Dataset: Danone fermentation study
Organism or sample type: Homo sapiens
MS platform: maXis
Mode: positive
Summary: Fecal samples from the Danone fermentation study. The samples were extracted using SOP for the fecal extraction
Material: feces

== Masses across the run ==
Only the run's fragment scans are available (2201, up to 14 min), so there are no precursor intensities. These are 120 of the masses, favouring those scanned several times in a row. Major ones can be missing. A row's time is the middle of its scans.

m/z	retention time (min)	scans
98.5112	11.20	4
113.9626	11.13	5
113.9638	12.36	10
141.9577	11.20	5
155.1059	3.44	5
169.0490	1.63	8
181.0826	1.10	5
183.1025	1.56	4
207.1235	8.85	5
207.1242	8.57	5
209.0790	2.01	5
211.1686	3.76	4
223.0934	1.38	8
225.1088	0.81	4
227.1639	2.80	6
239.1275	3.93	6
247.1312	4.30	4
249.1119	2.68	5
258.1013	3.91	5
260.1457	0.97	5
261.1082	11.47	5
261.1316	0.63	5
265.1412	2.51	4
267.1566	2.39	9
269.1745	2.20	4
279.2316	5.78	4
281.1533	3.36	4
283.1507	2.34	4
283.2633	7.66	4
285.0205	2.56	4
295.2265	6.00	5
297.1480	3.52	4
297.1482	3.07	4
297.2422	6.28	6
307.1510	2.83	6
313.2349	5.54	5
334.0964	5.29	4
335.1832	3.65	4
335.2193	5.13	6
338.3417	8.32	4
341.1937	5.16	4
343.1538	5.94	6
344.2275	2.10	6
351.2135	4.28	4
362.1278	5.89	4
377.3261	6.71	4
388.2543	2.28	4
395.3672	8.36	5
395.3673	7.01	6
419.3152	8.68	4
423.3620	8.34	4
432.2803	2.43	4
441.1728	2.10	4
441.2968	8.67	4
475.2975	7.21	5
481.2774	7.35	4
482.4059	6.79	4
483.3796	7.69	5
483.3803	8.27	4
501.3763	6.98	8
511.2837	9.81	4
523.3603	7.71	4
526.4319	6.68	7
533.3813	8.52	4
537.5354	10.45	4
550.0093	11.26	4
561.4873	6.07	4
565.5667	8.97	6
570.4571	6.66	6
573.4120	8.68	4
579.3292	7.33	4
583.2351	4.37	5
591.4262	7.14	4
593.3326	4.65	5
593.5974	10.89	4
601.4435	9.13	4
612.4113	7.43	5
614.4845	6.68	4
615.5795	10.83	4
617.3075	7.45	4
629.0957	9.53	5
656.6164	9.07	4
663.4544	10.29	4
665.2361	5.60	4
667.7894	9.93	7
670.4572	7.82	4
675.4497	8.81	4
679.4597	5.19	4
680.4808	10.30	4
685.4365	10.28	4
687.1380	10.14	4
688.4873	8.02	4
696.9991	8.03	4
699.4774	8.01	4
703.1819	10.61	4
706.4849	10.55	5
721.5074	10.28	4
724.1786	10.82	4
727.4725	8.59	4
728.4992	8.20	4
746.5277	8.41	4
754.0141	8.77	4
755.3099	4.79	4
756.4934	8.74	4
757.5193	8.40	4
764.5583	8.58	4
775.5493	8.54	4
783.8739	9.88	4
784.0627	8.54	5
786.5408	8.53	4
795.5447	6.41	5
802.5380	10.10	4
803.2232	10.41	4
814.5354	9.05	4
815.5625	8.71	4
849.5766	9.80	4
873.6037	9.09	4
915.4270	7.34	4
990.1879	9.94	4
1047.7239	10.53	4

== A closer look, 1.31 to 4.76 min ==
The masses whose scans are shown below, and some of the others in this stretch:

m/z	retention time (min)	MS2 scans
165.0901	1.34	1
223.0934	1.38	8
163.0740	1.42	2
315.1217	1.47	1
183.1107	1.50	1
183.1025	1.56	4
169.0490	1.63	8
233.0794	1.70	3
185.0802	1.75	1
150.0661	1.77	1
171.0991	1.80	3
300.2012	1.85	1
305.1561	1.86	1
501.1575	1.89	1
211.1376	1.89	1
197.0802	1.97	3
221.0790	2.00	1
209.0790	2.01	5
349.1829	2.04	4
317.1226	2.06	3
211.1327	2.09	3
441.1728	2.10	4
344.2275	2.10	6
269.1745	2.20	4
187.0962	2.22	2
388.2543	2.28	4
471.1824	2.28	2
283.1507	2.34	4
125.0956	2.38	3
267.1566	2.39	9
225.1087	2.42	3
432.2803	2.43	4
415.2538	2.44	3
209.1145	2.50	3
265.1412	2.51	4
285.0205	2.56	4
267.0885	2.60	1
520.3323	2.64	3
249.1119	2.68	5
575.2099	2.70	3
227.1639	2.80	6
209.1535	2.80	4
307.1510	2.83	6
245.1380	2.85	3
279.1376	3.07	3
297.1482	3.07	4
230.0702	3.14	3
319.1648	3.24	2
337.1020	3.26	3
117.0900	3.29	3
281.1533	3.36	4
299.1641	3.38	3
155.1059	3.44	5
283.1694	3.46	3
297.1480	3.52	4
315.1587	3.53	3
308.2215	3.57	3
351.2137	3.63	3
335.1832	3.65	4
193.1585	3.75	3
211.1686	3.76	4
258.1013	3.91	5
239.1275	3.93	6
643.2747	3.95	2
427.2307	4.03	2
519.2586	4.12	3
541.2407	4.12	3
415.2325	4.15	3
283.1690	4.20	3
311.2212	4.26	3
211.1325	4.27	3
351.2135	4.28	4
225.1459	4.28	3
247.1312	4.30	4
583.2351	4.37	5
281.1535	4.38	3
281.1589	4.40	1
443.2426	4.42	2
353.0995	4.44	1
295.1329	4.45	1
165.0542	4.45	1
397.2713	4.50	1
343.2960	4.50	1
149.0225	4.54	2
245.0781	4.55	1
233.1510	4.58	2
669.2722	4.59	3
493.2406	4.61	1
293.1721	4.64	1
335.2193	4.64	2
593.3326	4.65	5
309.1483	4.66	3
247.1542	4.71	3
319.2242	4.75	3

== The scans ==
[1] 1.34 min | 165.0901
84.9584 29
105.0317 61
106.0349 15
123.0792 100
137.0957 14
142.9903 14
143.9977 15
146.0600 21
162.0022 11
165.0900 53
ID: Neutral losses: CO to 137.0957, C2H2O to 123.0792. No confident formula. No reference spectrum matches.

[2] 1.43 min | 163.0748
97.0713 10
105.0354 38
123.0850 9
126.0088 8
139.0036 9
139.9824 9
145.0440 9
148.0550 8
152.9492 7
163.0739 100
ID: Ion formula C10H11O2+; adduct and structure open. A better scan would help confirm this.

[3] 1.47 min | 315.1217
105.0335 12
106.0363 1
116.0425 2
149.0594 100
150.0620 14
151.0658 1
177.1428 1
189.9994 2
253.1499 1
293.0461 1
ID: [M+H]+ of C18H18O5, probably Diethylene glycol dibenzoate, O=C(OCCOCCOC(=O)c1ccccc1)c1ccccc1. A better scan would help confirm this. (p = 0.82).
Structure candidates for C18H18O5 [M+H]+, most likely first: Diethylene glycol dibenzoate, O=C(OCCOCCOC(=O)c1ccccc1)c1ccccc1 (82%); not listed (18%)

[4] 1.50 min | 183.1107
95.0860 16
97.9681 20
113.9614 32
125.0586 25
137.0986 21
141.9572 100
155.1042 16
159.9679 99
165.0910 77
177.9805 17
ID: No confident formula. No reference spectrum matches.

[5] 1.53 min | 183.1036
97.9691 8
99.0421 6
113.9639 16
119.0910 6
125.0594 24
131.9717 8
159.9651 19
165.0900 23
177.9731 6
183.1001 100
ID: Ion formula probably C10H15O3+.

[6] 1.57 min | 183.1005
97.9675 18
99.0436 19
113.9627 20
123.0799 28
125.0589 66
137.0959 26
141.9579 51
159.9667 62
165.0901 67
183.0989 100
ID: Neutral losses: H2O to 165.0901, CH2O2 to 137.0959, C2H4O2 to 123.0799. No confident formula. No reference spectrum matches.

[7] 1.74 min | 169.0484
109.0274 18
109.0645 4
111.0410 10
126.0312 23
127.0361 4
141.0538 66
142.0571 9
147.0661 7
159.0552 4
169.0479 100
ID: Neutral losses: CO to 141.0538, C2H4O2 to 109.0274. [M+H]+ of C8H8O4; best candidate, uncertain: 2,6-Dimethoxyquinone, COC1=CC(=O)C=C(OC)C1=O. (p = 0.67). Class: Organooxygen compounds. A better scan would help confirm this.
Structure candidates for C8H8O4 [M+H]+, most likely first: 2,6-Dimethoxyquinone, COC1=CC(=O)C=C(OC)C1=O (67%); 2,5-Dimethoxy-1,4-benzoquinone, COC1=CC(=O)C(OC)=CC1=O (7%); 3,5-dimethoxycyclohexa-3,5-diene-1,2-dione, COC1=CC(=O)C(=O)C(OC)=C1 (3%); 4,5-dimethoxycyclohexa-3,5-diene-1,2-dione, COC1=CC(=O)C(=O)C=C1OC (3%); not listed (20%)

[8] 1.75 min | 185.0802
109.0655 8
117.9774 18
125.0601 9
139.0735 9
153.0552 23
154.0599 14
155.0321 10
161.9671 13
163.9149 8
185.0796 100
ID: Neutral losses: CH2O2 to 139.0735, C2H4O2 to 125.0601. Fragment formulas: 153.0552 C8H9O3+, 125.0601 C7H9O2+. Ion formula probably C9H13O4+.

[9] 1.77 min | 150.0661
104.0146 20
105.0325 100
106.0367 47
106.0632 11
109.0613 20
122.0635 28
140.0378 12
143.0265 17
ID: C7H8N3O+; most likely C7H7N3O as [M+H]+. No structure assigned.

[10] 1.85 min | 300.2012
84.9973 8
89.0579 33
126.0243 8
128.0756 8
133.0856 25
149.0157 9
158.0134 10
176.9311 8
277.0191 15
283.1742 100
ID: Neutral losses: NH3 to 283.1742. Fragments: 283.1742 C12H27O7+, 133.0856 C6H13O3+. Ion formula probably C12H30NO7+. (p = 0.69)

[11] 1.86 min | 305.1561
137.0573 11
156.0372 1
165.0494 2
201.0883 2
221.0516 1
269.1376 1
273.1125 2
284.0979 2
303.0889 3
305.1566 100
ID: Ion formula probably C12H26NaO7+. Another ion of the same compound would help confirm this.

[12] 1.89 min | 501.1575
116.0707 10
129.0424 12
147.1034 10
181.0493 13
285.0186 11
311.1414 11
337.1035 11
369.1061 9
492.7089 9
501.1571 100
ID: Ion formula probably C20H30NaO13+. A better scan would help confirm this.

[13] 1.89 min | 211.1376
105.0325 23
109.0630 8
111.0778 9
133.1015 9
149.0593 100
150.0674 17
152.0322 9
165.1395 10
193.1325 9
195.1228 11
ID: No confident formula. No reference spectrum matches.

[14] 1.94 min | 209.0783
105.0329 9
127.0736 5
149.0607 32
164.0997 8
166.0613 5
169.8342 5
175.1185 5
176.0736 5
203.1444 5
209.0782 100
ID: Ion formula probably C9H14NaO4+. A better scan would help confirm this.

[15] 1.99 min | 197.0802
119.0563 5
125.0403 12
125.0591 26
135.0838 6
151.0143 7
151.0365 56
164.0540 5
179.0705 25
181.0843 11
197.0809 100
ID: Neutral losses: H2O to 179.0705. Ion formula C10H13O4+; adduct and structure open. A better scan would help confirm this.

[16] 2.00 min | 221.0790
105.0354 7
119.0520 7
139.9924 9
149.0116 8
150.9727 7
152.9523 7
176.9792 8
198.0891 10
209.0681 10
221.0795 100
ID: Ion formula probably C10H14NaO4+. A better scan would help confirm this.

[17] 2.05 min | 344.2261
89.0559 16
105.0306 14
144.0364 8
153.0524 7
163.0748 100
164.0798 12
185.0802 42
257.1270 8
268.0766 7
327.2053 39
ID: [M+NH4]+ of C14H30O8; best candidate, uncertain: heptaethylene glycol, OCCOCCOCCOCCOCCOCCOCCO. A better scan would help confirm this. (p = 0.51).
Structure candidates for C14H30O8 [M+NH4]+, most likely first: heptaethylene glycol, OCCOCCOCCOCCOCCOCCOCCO (51%); not listed (49%)

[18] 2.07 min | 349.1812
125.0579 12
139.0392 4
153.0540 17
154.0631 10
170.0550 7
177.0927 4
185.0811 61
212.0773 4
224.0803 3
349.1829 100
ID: Elutes with scan 17, and together they fit one molecule, C14H30O8, as [M+NH4]+ there and [M+Na]+ here. Going by this scan only: Fragments with one fitting formula: 170.0550 C6H8N3O3+, 139.0392 C7H7O3+. No confident formula. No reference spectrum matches.

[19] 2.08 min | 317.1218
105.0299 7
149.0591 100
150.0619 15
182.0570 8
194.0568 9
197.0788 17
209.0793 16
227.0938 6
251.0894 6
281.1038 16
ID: C14H21O8+; most likely C14H20O8 as [M+H]+. No structure assigned. A better scan would help confirm this. (p = 0.83)

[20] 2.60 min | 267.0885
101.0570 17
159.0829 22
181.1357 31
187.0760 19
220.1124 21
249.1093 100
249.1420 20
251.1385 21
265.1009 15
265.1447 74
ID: No confident formula. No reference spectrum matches.

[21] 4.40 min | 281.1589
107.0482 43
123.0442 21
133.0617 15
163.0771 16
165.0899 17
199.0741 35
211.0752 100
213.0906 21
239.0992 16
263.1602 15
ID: Fragments with one fitting formula: 123.0442 C7H7O2+. No confident formula. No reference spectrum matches.

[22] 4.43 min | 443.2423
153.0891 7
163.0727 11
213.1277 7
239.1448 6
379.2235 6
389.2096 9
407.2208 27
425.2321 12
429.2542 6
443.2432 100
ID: Neutral losses: H2O to 425.2321, 2 H2O to 407.2208, 3 H2O to 389.2096. Peaks explained: 425.2321 C26H33O5+, 407.2208 C26H31O4+, 389.2096 C26H29O3+, 213.1277 C15H17O+. Ion formula C26H35O6+; adduct and structure open.

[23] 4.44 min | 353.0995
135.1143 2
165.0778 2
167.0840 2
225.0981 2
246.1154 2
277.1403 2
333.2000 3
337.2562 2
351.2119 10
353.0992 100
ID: Ion formula probably C18H18NaO6+. A better scan would help confirm this.

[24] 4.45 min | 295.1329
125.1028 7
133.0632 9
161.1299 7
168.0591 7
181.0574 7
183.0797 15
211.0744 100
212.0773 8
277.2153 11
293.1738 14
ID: Ion formula probably C19H19O3+. (p = 0.84)

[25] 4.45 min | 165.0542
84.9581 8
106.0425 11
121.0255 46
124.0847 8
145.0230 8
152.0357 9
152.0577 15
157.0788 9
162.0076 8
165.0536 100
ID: Ion formula C9H9O3+; adduct and structure open. A better scan would help confirm this.

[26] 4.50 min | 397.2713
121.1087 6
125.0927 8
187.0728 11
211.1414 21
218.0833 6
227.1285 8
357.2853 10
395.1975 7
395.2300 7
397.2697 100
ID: Ion formula probably C24H38NaO3+. A better scan would help confirm this.

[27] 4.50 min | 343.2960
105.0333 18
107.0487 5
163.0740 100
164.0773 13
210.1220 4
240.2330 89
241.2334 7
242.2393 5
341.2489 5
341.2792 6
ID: Ion formula probably C19H39N2O3+. A better scan would help confirm this.

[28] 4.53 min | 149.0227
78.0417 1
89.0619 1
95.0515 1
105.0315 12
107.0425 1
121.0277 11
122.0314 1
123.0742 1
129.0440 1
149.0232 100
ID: Neutral losses: CO to 121.0277. Ion formula C8H5O3+; adduct and structure open. A better scan would help confirm this.

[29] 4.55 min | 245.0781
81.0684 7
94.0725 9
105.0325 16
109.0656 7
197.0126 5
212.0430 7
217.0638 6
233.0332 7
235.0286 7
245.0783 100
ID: Ion formula probably C12H14NaO4+. A better scan would help confirm this.

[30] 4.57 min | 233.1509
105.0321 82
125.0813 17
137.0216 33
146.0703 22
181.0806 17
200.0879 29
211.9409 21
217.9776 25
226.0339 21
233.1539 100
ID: Fragments with one fitting formula: 146.0703 C8H8N3+, 125.0813 C5H9N4+. No confident formula. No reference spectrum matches.

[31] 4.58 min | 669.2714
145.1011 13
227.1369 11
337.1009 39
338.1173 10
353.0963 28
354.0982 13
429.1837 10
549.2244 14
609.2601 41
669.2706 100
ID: Ion formula probably C30H46NaO15+. A better scan would help confirm this.

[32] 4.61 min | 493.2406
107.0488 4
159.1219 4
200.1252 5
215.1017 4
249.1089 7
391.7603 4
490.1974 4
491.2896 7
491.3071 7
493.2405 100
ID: Ion formula probably C24H38NaO9+. Another ion of the same compound would help confirm this.

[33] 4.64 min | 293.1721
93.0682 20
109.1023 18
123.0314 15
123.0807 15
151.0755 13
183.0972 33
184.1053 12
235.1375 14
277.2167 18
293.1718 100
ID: Ion formula probably C15H26NaO4+. A better scan would help confirm this.

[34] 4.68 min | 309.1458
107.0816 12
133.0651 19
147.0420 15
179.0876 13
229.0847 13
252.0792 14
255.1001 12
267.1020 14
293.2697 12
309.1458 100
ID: Ion formula probably C15H21N2O5+. This spectrum alone may not be enough to confirm it.

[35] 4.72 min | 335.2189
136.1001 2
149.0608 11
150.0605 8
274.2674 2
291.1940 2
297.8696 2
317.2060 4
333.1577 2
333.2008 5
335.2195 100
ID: Ion formula probably C18H32NaO4+. A better scan would help confirm this.

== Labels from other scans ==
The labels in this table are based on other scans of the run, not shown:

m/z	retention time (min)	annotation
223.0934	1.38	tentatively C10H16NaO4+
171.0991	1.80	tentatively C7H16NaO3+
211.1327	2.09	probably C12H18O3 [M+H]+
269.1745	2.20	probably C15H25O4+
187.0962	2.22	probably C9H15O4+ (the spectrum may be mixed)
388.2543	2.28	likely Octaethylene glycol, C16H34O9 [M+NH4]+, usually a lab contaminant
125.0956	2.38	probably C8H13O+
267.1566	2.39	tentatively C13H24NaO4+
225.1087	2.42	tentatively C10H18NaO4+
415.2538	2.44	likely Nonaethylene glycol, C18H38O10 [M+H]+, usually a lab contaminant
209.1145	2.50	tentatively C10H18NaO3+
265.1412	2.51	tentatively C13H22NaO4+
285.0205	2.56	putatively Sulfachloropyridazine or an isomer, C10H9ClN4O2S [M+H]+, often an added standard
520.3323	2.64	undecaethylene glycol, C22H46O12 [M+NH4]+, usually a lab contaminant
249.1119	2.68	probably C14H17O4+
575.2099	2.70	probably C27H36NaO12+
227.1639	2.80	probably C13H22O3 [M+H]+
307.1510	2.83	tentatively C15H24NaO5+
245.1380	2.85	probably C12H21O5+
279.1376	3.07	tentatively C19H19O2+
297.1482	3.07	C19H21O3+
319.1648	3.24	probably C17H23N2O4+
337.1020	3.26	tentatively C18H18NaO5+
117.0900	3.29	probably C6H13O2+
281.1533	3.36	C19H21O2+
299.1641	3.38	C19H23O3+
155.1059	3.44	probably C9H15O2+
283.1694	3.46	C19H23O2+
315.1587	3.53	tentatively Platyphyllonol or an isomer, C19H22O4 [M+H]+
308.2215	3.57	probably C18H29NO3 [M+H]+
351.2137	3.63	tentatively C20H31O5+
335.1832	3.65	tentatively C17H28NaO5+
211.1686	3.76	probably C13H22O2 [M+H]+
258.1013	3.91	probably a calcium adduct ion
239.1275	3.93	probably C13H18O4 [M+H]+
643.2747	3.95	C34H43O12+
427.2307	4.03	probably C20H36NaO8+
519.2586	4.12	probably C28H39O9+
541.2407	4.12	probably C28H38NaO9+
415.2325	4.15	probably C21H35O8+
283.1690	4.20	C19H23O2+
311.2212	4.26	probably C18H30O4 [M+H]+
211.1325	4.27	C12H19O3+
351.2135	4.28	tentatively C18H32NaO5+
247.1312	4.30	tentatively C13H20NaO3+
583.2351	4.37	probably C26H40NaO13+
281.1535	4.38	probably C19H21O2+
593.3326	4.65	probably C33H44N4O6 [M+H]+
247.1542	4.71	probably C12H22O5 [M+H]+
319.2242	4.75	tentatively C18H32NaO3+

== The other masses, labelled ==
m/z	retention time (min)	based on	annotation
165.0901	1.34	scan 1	unassigned
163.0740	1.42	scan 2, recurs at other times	probably C10H11O2+ (perhaps background, or a peak's tail)
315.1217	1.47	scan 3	likely Diethylene glycol dibenzoate, C18H18O5 [M+H]+, usually a lab contaminant
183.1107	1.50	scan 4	unassigned
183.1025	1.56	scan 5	tentatively C10H15O3+
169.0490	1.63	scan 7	tentatively 2,6-Dimethoxyquinone, C8H8O4 [M+H]+
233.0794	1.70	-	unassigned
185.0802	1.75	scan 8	tentatively C9H13O4+
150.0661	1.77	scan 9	probably C7H7N3O [M+H]+
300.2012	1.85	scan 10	tentatively C12H30NO7+
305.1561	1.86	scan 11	tentatively C12H26NaO7+
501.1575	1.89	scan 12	tentatively C20H30NaO13+
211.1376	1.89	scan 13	unassigned
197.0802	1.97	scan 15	probably C10H13O4+
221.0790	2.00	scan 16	tentatively C10H14NaO4+
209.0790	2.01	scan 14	tentatively C9H14NaO4+
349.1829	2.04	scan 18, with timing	probably [M+Na]+ of the molecule that gives 344.2275 (tentatively heptaethylene glycol), usually a lab contaminant
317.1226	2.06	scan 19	probably C14H20O8 [M+H]+
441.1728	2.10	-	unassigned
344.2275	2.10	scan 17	tentatively heptaethylene glycol, C14H30O8 [M+NH4]+, usually a lab contaminant
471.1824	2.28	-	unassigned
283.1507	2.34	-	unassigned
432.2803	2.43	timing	probably [M+NH4]+ of the molecule that gives 415.2538 (likely Nonaethylene glycol), usually a lab contaminant
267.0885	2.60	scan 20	unassigned
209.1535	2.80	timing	probably [M+H-H2O]+ of the molecule that gives 227.1639 (C13H22O3)
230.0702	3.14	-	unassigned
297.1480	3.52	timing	probably [M+H-H2O]+ of the molecule that gives 315.1587 (tentatively Platyphyllonol or an isomer)
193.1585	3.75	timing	probably [M+H-H2O]+ of the molecule that gives 211.1686 (C13H22O2)
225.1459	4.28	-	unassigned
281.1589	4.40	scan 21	unassigned
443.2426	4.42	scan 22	probably C26H35O6+
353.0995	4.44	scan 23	tentatively C18H18NaO6+
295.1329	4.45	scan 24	tentatively C19H19O3+
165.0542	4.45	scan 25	probably C9H9O3+
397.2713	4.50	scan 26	tentatively C24H38NaO3+
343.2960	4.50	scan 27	tentatively C19H39N2O3+
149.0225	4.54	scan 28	probably C8H5O3+
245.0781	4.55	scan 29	tentatively C12H14NaO4+
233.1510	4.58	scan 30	unassigned
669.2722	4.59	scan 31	tentatively C30H46NaO15+
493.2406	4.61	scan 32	tentatively C24H38NaO9+
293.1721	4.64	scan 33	tentatively C15H26NaO4+
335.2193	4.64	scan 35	tentatively C18H32NaO4+
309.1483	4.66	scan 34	tentatively C15H21N2O5+

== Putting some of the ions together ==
- At 2.10 min, 2 masses probably come from one molecule, tentatively heptaethylene glycol (C14H30O8), usually a lab contaminant: 344.2275 [M+NH4]+ and 349.1829 [M+Na]+.
- At 2.44 min, 2 masses probably come from one molecule, likely Nonaethylene glycol (C18H38O10), usually a lab contaminant: 415.2538 [M+H]+ and 432.2803 [M+NH4]+.
- At 2.80 min, 2 masses probably come from one molecule, C13H22O3: 227.1639 [M+H]+ and 209.1535 [M+H-H2O]+.
- At 3.53 min, 2 masses probably come from one molecule, tentatively Platyphyllonol or an isomer (C19H22O4): 315.1587 [M+H]+ and 297.1480 [M+H-H2O]+.
- At 3.76 min, 2 masses probably come from one molecule, C13H22O2: 211.1686 [M+H]+ and 193.1585 [M+H-H2O]+.